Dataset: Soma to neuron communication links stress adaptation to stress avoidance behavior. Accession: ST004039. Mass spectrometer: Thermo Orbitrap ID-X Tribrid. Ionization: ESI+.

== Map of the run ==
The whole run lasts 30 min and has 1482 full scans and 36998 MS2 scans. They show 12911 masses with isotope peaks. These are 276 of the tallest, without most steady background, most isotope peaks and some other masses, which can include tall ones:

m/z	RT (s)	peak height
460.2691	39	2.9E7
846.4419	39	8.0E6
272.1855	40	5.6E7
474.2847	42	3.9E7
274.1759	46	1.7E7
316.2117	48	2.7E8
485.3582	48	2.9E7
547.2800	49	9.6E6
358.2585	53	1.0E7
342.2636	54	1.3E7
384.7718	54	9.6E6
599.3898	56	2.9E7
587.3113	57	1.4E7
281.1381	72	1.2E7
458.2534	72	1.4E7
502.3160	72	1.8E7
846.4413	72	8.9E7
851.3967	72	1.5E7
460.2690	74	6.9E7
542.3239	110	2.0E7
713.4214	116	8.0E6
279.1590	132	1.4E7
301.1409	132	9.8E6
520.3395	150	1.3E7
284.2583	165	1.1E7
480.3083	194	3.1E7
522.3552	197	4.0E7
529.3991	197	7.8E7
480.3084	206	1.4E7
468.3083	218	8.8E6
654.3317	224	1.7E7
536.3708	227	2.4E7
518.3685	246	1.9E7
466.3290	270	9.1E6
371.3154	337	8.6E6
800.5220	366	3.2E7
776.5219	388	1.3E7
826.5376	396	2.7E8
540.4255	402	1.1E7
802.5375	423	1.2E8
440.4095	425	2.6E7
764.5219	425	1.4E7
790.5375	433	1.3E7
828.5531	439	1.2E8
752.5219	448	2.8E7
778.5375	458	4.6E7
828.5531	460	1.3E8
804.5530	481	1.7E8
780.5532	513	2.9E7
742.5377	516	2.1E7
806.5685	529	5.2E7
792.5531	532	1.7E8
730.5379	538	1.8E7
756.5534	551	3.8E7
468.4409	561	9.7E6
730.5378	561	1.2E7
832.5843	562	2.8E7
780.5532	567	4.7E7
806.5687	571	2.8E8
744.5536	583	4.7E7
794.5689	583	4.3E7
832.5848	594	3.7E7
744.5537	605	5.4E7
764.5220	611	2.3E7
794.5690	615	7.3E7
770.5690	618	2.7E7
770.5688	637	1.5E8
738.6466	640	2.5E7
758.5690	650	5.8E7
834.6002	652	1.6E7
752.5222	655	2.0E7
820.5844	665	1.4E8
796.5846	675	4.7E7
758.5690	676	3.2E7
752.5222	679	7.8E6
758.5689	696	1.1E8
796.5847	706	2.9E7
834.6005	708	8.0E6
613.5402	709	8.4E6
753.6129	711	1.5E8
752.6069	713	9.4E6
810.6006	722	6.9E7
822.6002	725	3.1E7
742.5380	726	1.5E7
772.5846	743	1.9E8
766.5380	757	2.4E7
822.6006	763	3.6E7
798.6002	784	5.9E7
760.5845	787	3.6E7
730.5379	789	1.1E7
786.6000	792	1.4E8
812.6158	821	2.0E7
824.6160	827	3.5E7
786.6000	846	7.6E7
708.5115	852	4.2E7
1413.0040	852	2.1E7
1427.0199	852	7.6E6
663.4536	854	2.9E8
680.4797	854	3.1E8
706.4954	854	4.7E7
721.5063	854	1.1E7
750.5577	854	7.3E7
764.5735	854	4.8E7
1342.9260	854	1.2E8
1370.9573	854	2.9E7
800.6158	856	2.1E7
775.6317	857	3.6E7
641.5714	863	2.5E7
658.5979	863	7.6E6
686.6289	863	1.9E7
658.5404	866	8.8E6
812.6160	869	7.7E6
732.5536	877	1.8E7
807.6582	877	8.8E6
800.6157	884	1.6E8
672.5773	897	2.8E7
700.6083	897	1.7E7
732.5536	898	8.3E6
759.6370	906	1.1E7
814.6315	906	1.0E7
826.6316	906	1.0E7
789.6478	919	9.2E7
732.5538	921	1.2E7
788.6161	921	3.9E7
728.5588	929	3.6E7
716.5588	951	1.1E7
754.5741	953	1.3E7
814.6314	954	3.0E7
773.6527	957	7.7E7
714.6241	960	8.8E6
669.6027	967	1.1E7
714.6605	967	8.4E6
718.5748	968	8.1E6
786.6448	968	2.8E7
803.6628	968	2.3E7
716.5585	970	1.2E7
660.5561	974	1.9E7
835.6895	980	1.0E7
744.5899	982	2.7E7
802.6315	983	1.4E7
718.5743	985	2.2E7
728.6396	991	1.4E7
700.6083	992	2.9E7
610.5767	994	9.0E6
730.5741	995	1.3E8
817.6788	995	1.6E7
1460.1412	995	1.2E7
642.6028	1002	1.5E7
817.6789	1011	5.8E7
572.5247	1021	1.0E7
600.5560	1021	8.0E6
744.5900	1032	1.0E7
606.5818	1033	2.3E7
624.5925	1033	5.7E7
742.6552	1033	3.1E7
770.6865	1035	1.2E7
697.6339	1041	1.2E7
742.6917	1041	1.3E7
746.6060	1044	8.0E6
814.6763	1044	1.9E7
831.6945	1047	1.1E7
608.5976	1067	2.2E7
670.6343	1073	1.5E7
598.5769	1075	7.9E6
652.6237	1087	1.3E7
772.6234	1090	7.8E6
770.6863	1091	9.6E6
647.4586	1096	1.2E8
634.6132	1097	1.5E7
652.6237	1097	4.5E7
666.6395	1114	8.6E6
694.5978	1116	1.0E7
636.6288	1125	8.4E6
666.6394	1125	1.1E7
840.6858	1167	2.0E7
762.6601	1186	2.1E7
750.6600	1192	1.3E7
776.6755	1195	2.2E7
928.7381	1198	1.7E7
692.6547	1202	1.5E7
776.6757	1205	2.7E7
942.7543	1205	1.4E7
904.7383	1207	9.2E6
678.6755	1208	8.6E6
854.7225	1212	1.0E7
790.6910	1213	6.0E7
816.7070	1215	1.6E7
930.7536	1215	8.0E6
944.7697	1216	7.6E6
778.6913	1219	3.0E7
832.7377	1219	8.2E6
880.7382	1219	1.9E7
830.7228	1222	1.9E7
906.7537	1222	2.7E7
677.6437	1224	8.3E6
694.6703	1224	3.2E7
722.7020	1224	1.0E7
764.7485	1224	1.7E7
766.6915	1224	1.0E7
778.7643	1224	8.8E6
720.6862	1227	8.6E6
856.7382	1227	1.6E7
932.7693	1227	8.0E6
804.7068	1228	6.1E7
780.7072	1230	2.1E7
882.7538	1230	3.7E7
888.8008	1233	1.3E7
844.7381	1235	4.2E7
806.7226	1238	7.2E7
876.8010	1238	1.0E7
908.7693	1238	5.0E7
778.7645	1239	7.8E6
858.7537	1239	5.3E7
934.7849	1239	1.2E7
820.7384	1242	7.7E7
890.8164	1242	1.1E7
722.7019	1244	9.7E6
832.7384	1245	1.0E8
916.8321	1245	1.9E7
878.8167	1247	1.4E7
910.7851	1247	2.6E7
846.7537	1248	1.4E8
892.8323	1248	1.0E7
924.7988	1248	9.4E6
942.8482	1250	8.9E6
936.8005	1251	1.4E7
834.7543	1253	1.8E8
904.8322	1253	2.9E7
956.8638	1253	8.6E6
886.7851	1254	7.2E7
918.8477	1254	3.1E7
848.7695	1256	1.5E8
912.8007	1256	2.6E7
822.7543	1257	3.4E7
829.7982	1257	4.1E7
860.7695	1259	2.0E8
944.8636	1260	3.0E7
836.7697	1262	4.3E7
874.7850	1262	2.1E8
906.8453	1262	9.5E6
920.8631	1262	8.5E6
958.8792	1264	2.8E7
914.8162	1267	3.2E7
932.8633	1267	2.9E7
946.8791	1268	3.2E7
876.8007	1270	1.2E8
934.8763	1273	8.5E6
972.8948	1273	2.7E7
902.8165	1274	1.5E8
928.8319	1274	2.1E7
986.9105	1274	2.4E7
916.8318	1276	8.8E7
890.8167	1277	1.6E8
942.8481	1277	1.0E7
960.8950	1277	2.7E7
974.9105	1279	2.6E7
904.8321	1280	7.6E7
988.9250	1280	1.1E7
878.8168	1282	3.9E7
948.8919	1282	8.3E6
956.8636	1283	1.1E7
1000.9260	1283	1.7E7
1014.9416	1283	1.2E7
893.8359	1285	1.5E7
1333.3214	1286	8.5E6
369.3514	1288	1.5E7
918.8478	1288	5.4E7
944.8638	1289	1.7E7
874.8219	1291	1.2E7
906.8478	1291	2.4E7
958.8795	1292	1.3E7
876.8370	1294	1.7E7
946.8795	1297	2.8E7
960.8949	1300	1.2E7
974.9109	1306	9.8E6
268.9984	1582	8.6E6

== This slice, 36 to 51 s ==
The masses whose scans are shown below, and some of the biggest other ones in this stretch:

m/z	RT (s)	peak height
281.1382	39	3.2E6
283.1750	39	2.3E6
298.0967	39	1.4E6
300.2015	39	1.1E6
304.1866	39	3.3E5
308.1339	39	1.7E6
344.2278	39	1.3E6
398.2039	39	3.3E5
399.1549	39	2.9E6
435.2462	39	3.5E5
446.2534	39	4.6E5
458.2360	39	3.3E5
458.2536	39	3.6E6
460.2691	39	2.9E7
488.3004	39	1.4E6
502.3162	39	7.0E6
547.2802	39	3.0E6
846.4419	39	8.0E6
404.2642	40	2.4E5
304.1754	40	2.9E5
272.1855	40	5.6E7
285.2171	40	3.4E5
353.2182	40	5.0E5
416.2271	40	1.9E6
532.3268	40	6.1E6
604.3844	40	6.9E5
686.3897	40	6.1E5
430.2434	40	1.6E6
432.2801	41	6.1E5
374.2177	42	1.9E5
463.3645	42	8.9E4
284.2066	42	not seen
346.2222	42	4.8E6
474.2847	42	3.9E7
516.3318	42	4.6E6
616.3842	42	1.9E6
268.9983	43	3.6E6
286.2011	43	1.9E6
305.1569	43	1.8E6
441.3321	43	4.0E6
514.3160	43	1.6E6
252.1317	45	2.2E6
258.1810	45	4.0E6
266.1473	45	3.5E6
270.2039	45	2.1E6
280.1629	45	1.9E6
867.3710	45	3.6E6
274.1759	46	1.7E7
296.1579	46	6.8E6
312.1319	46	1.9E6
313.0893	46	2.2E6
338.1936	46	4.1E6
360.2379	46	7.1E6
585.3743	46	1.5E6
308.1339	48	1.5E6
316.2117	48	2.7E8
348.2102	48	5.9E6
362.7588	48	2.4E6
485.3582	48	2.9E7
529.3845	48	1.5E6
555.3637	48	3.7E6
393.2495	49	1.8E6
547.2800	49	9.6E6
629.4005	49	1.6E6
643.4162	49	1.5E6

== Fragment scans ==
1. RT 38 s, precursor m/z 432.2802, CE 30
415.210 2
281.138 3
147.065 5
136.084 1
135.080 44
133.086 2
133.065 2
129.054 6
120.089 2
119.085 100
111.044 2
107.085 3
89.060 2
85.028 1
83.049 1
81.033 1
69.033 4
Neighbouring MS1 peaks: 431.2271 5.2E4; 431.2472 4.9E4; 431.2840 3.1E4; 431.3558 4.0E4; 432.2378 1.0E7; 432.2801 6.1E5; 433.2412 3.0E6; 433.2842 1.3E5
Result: [M+NH4]+ of C18H38O10, probably Nonaethylene glycol, OCCOCCOCCOCCOCCOCCOCCOCCOCCO. (p = 0.85) Likely class: Organooxygen compounds. This scan alone may not settle the call. The spectrum may be mixed.
Ranked candidates for C18H38O10 [M+NH4]+:
  Nonaethylene glycol, OCCOCCOCCOCCOCCOCCOCCOCCOCCO: 0.85
  none of these: 0.15
Peak assignments:
  69.033 C4H5O+
  119.085 C9H11+
  129.054 C6H9O3+
  135.080 C9H11O+
  147.065 C6H11O4+

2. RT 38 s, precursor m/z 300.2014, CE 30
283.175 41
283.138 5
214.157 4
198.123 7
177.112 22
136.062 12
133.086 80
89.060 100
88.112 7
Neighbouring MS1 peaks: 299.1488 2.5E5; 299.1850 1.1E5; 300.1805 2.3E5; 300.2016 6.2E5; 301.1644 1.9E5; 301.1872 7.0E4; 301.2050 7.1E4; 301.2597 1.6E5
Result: Best structure, with high confidence: Hexaethylene glycol, OCCOCCOCCOCCOCCOCCO (C12H26O7, [M+NH4]+). (p = 0.93).
Ranked candidates for C12H26O7 [M+NH4]+:
  Hexaethylene glycol, OCCOCCOCCOCCOCCOCCO: 0.93
  none of these: 0.07
Peak assignments:
  89.060 C4H9O2+ (piece *CCOCCO)
  133.086 C6H13O3+ (piece *CCOCCOCCO)
  283.175 C12H27O7+ loss of NH3

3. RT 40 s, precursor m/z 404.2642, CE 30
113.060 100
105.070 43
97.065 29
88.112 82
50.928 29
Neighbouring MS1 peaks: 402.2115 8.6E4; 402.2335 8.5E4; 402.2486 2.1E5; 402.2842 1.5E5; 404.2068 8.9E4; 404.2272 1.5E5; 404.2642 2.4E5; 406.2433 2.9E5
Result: Best ion formula, uncertain: C20H38NO7+. This scan alone may not settle the call. (p = 0.84) The spectrum may be mixed.
Peak assignments:
  88.112 C5H14N+
  97.065 C6H9O+
  105.070 C8H9+
  113.060 C6H9O2+

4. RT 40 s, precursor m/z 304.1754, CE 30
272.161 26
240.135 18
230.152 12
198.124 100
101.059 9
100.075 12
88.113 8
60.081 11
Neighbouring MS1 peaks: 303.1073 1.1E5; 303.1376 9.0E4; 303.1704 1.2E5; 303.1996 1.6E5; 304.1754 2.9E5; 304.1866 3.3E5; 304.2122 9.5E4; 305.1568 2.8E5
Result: The ion is C14H26NO6+. Another ion of the same compound would help confirm this. (p = 0.95).
Peak assignments:
  60.081 C3H10N+
  88.113 C5H14N+
  100.075 C5H10NO+
  101.059 C5H9O2+
  240.135 C13H20O4+•

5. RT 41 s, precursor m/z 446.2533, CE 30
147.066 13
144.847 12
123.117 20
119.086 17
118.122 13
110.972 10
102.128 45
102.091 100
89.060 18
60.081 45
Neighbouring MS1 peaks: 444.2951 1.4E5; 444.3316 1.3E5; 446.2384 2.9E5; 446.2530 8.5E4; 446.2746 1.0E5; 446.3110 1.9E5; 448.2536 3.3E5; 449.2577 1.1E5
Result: Small ions: 147.066 C7H7N4+, 123.117 C9H15+, 118.122 C6H16NO+, 102.128 C6H16N+, 102.091 C5H12NO+, 60.081 C3H10N+. The spectrum may be mixed.

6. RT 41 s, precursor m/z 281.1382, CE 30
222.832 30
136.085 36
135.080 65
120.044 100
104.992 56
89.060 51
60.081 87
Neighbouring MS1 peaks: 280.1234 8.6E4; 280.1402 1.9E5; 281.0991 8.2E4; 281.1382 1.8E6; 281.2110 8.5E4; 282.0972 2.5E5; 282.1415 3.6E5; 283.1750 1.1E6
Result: Best ion formula, uncertain: C15H21O5+. This scan alone may not settle the call. Some main peaks are unassigned, so the spectrum may be mixed.

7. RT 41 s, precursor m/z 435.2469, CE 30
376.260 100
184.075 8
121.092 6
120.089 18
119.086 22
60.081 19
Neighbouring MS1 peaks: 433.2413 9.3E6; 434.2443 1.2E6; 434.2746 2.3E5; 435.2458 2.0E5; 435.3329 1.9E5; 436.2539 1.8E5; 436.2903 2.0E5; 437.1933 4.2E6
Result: Small ions: 119.086 C9H11+, 60.081 C3H10N+.

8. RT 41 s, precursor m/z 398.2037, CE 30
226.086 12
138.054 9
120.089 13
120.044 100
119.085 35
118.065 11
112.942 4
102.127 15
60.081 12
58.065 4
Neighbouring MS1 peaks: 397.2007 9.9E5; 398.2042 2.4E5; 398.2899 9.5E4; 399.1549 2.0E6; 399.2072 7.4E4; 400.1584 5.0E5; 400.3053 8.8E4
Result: The ion is C24H29O5+. The selected precursor is its M+1 isotope peak.

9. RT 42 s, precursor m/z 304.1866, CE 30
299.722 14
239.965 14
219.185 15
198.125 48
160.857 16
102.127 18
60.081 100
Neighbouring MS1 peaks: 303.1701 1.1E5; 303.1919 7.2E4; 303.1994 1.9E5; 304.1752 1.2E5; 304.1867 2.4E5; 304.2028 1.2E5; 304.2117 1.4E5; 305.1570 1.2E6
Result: Small ions: 102.127 C6H16N+, 60.081 C3H10N+. Ranked ion formulas (unconfirmed): C13H26N3O5+, score 0.29. The spectrum may be mixed.

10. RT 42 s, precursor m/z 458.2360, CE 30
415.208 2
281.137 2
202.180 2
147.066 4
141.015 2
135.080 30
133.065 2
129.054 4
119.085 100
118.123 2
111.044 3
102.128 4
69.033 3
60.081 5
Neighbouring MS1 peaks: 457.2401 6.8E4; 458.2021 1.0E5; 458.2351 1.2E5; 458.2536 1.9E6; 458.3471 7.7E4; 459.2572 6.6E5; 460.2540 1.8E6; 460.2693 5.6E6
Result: Best ion formula, uncertain: C20H37NNaO9+. Another ion of the same compound would help confirm this. (p = 0.85) The spectrum may be mixed.
Peak assignments:
  60.081 C3H10N+
  102.128 C6H16N+
  119.085 C9H11+
  135.080 C9H11O+

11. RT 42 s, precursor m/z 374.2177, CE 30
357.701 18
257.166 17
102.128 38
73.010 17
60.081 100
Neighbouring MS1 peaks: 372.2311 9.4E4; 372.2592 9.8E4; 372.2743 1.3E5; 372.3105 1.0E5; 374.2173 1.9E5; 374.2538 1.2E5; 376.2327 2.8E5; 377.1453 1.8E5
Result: Best ion formula, uncertain: C18H32NO7+. This scan alone may not settle the call. (p = 0.83).
Peak assignments:
  60.081 C3H10N+
  102.128 C6H16N+

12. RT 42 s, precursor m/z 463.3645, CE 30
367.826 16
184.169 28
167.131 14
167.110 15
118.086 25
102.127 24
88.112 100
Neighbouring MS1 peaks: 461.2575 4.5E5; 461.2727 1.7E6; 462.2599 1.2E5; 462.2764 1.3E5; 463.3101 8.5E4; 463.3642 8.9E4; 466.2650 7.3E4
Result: Small ions: 118.086 C5H12NO2+, 102.127 C6H16N+, 88.112 C5H14N+. Ranked ion formulas (unconfirmed): C26H47N4O3+, score 0.27.

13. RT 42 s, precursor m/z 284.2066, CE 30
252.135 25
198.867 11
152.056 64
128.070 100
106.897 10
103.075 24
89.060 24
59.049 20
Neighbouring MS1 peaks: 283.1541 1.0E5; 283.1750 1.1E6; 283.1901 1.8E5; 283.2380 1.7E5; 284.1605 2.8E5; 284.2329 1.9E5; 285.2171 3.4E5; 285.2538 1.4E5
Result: The ion is C12H30NO6+. (p = 1.00). Likely class: Organooxygen compounds.
Peak assignments:
  59.049 C3H7O+
  89.060 C4H9O2+
  103.075 C5H11O2+

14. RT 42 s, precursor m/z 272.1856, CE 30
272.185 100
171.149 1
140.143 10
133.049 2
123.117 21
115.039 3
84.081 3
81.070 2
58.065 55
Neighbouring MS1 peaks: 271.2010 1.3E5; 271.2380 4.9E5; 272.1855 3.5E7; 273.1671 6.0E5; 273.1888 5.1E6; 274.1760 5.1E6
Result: The ion is C14H26NO4+. (p = 1.00).
Peak assignments:
  58.065 C3H8N+
  84.081 C5H10N+ loss of C9H16O4
  115.039 C5H7O3+ loss of C9H19NO
  123.117 C9H15+ loss of C5H11NO4
  140.143 C9H18N+ loss of C5H8O4
  272.185 precursor

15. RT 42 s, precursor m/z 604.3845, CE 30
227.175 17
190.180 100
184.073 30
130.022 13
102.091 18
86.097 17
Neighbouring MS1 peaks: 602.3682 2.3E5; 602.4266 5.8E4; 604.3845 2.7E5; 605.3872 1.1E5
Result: Small ions: 102.091 C5H12NO+, 86.097 C5H12N+.

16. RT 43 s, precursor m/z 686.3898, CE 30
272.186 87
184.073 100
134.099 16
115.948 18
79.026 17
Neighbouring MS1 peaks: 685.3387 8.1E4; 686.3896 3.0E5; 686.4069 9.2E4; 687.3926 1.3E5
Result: Ranked ion formulas (unconfirmed): C38H56NO10+, score 0.57.

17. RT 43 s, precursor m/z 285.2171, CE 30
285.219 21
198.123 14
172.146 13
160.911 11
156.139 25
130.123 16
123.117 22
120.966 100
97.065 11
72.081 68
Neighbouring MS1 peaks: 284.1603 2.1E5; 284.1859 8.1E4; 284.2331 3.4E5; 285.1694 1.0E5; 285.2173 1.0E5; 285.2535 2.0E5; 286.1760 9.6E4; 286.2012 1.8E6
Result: Small ions: 130.123 C7H16NO+, 97.065 C6H9O+, 72.081 C4H10N+. The spectrum may be mixed.

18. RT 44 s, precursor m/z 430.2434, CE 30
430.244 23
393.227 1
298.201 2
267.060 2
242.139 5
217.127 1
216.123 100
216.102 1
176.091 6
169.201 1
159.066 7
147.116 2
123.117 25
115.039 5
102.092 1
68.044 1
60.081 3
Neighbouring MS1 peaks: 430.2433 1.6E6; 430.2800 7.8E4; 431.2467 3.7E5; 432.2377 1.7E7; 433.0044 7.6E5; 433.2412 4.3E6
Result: [M+H]+ of C21H35NO8, probably COC(=O)CCC(=O)OCCN1C(C)(C)CC(OC(=O)CCC(=O)OC)CC1(C)C. (p = 0.77).
Ranked candidates for C21H35NO8 [M+H]+:
  COC(=O)CCC(=O)OCCN1C(C)(C)CC(OC(=O)CCC(=O)OC)CC1(C)C: 0.77
  none of these: 0.23
Peak assignments:
  115.039 C5H7O3+ (piece *C(=O)CCC(=O)OC)
  123.117 C9H15+
  159.066 C7H11O4+ (piece *CCOC(=O)CCC(=O)OC)
  176.091 C7H14NO4+
  216.123 C10H18NO4+
  430.244 precursor

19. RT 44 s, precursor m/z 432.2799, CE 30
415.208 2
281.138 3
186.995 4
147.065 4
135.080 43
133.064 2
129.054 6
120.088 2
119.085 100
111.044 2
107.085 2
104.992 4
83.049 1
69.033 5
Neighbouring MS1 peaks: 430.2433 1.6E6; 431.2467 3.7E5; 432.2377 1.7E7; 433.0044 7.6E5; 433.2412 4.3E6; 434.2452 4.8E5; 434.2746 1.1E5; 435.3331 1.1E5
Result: [M+NH4]+ of C18H38O10, probably Nonaethylene glycol, OCCOCCOCCOCCOCCOCCOCCOCCOCCO. This scan alone may not settle the call. (p = 0.85) The spectrum may be mixed.
Ranked candidates for C18H38O10 [M+NH4]+:
  Nonaethylene glycol, OCCOCCOCCOCCOCCOCCOCCOCCOCCO: 0.85
  none of these: 0.15
Peak assignments:
  69.033 C4H5O+
  119.085 C9H11+
  129.054 C6H9O3+
  135.080 C9H11O+
  147.065 C6H11O4+

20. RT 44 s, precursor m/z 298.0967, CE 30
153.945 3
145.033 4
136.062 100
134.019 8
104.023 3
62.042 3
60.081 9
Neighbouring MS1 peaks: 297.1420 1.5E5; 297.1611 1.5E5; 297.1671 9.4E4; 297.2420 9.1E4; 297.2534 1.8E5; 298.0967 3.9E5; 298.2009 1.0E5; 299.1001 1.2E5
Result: Small ions: 136.062 C5H6N5+, 60.081 C3H10N+. Commonly read as 136.062 (protonated adenine), though other structures fit.

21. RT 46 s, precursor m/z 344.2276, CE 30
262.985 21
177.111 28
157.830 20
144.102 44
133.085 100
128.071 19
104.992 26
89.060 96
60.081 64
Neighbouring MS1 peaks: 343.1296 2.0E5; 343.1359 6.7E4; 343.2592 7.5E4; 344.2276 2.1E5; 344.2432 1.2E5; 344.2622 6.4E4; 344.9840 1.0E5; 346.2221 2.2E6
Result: Best ion formula, uncertain: C14H34NO8+. (p = 0.78) The spectrum may be mixed.
Peak assignments:
  89.060 C4H9O2+
  133.085 C6H13O3+
  177.111 C8H17O4+

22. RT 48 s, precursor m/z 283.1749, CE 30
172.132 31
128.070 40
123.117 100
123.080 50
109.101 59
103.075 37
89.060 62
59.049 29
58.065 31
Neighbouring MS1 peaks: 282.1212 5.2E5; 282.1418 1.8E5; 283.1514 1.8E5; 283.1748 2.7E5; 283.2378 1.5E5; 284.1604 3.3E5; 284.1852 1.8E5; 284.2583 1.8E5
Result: Comes out with scan 2, and the two masses fit one molecule, C12H26O7, as [M+NH4]+ there and [M+H]+ here. That would make the ion C12H27O7+.
Ranked candidates for C12H26O7 [M+H]+:
  Hexaethylene glycol, OCCOCCOCCOCCOCCOCCO: 0.29
  COC(COCCOCCOCC(OC)OC)OC: 0.04
  COCC(OC)OCCOCCOC(COC)OC: 0.03
  none of these: 0.64
Peak assignments:
  59.049 C3H7O+
  89.060 C4H9O2+ loss of C8H18O5
  103.075 C5H11O2+ loss of C7H16O5
  109.101 C8H13+
  123.080 C8H11O+
  123.117 C9H15+

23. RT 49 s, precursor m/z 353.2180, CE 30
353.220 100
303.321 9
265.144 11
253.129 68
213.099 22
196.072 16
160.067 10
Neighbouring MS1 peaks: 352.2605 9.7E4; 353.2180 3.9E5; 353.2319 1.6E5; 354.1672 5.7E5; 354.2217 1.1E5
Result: Ranked ion formulas (unconfirmed): C17H29N4O4+, score 0.69. The first would be C17H28N4O4 as [M+H]+. Assuming C17H29N4O4+: assigned ions: 265.144 C16H17N4+, 253.129 C11H17N4O3+.

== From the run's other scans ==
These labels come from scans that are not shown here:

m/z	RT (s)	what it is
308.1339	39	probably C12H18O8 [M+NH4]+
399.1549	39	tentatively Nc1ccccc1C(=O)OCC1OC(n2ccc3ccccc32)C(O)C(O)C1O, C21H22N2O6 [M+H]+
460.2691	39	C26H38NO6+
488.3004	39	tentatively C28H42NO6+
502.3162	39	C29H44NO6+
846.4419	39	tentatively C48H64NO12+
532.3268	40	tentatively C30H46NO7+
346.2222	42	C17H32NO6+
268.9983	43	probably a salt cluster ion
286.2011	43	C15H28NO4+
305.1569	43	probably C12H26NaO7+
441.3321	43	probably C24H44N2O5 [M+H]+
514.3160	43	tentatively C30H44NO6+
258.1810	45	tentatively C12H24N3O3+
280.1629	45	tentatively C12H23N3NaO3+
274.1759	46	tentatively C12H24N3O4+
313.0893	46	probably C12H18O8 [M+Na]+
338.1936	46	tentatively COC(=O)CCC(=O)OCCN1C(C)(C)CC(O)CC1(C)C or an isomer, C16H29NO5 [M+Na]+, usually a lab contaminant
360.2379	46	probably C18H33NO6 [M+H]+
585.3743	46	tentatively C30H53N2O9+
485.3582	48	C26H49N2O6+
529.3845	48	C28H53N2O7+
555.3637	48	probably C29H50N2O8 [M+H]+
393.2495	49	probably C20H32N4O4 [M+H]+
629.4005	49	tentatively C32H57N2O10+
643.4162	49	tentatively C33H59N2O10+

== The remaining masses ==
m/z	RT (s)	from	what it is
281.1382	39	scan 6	tentatively C15H21O5+ (the spectrum may be mixed)
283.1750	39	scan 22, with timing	probably [M+H]+ of the molecule that gives 300.2015 (Hexaethylene glycol), usually a lab contaminant
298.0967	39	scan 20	no label
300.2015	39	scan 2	Hexaethylene glycol, C12H26O7 [M+NH4]+, usually a lab contaminant
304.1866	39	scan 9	no label
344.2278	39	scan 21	tentatively C14H34NO8+ (the spectrum may be mixed)
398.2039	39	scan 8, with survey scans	probably an isotope peak of 397.2007
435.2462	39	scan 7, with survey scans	probably an isotope peak of 432.2378
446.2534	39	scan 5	no label
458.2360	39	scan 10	tentatively C20H37NNaO9+ (the spectrum may be mixed)
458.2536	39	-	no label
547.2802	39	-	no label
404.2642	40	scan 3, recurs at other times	tentatively C20H38NO7+ (the spectrum may be mixed) (perhaps background, or a peak's tail)
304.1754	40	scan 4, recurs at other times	probably C14H26NO6+ (perhaps background, or a peak's tail)
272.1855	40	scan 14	C14H26NO4+
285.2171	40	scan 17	no label
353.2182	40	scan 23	no label
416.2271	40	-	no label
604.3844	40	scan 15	no label
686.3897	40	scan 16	no label
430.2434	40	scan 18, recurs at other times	likely COC(=O)CCC(=O)OCCN1C(C)(C)CC(OC(=O)CCC(=O)OC)CC1(C)C, C21H35NO8 [M+H]+, usually a lab contaminant (perhaps background, or a peak's tail)
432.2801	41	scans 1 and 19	likely Nonaethylene glycol, C18H38O10 [M+NH4]+ (the spectrum may be mixed), usually a lab contaminant
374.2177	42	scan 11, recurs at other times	tentatively C18H32NO7+ (perhaps background, or a peak's tail)
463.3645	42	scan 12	no label
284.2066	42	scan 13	C12H30NO6+ (not in the survey scan, so doubtful)
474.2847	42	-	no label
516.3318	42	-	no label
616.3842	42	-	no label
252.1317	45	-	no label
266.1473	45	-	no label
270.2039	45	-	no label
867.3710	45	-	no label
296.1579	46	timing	probably [M+Na]+ of the molecule that gives 274.1759 (tentatively C12H23N3O4)
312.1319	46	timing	probably [M+K]+ of the molecule that gives 274.1759 (tentatively C12H23N3O4)
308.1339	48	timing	probably [M+NH4]+ of the molecule that gives 313.0893 (C12H18O8)
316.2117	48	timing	probably [M+H]+ of the molecule that gives 338.1936 (tentatively COC(=O)CCC(=O)OCCN1C(C)(C)CC(O)CC1(C)C or an isomer), usually a lab contaminant
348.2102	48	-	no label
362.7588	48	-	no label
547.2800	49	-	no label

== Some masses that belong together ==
- At 39 s, 2 masses probably come from one molecule, Hexaethylene glycol (C12H26O7), usually a lab contaminant: 300.2015 [M+NH4]+ and 283.1750 [M+H]+.
- At 46 s, 2 masses probably come from one molecule, tentatively COC(=O)CCC(=O)OCCN1C(C)(C)CC(O)CC1(C)C or an isomer (C16H29NO5), usually a lab contaminant: 338.1936 [M+Na]+ and 316.2117 [M+H]+.
- At 46 s, 2 masses probably come from one molecule, C12H18O8: 313.0893 [M+Na]+ and 308.1339 [M+NH4]+.
- At 46 s, 3 masses probably come from one molecule, C12H23N3O4: 274.1759 [M+H]+, 296.1579 [M+Na]+ and 312.1319 [M+K]+.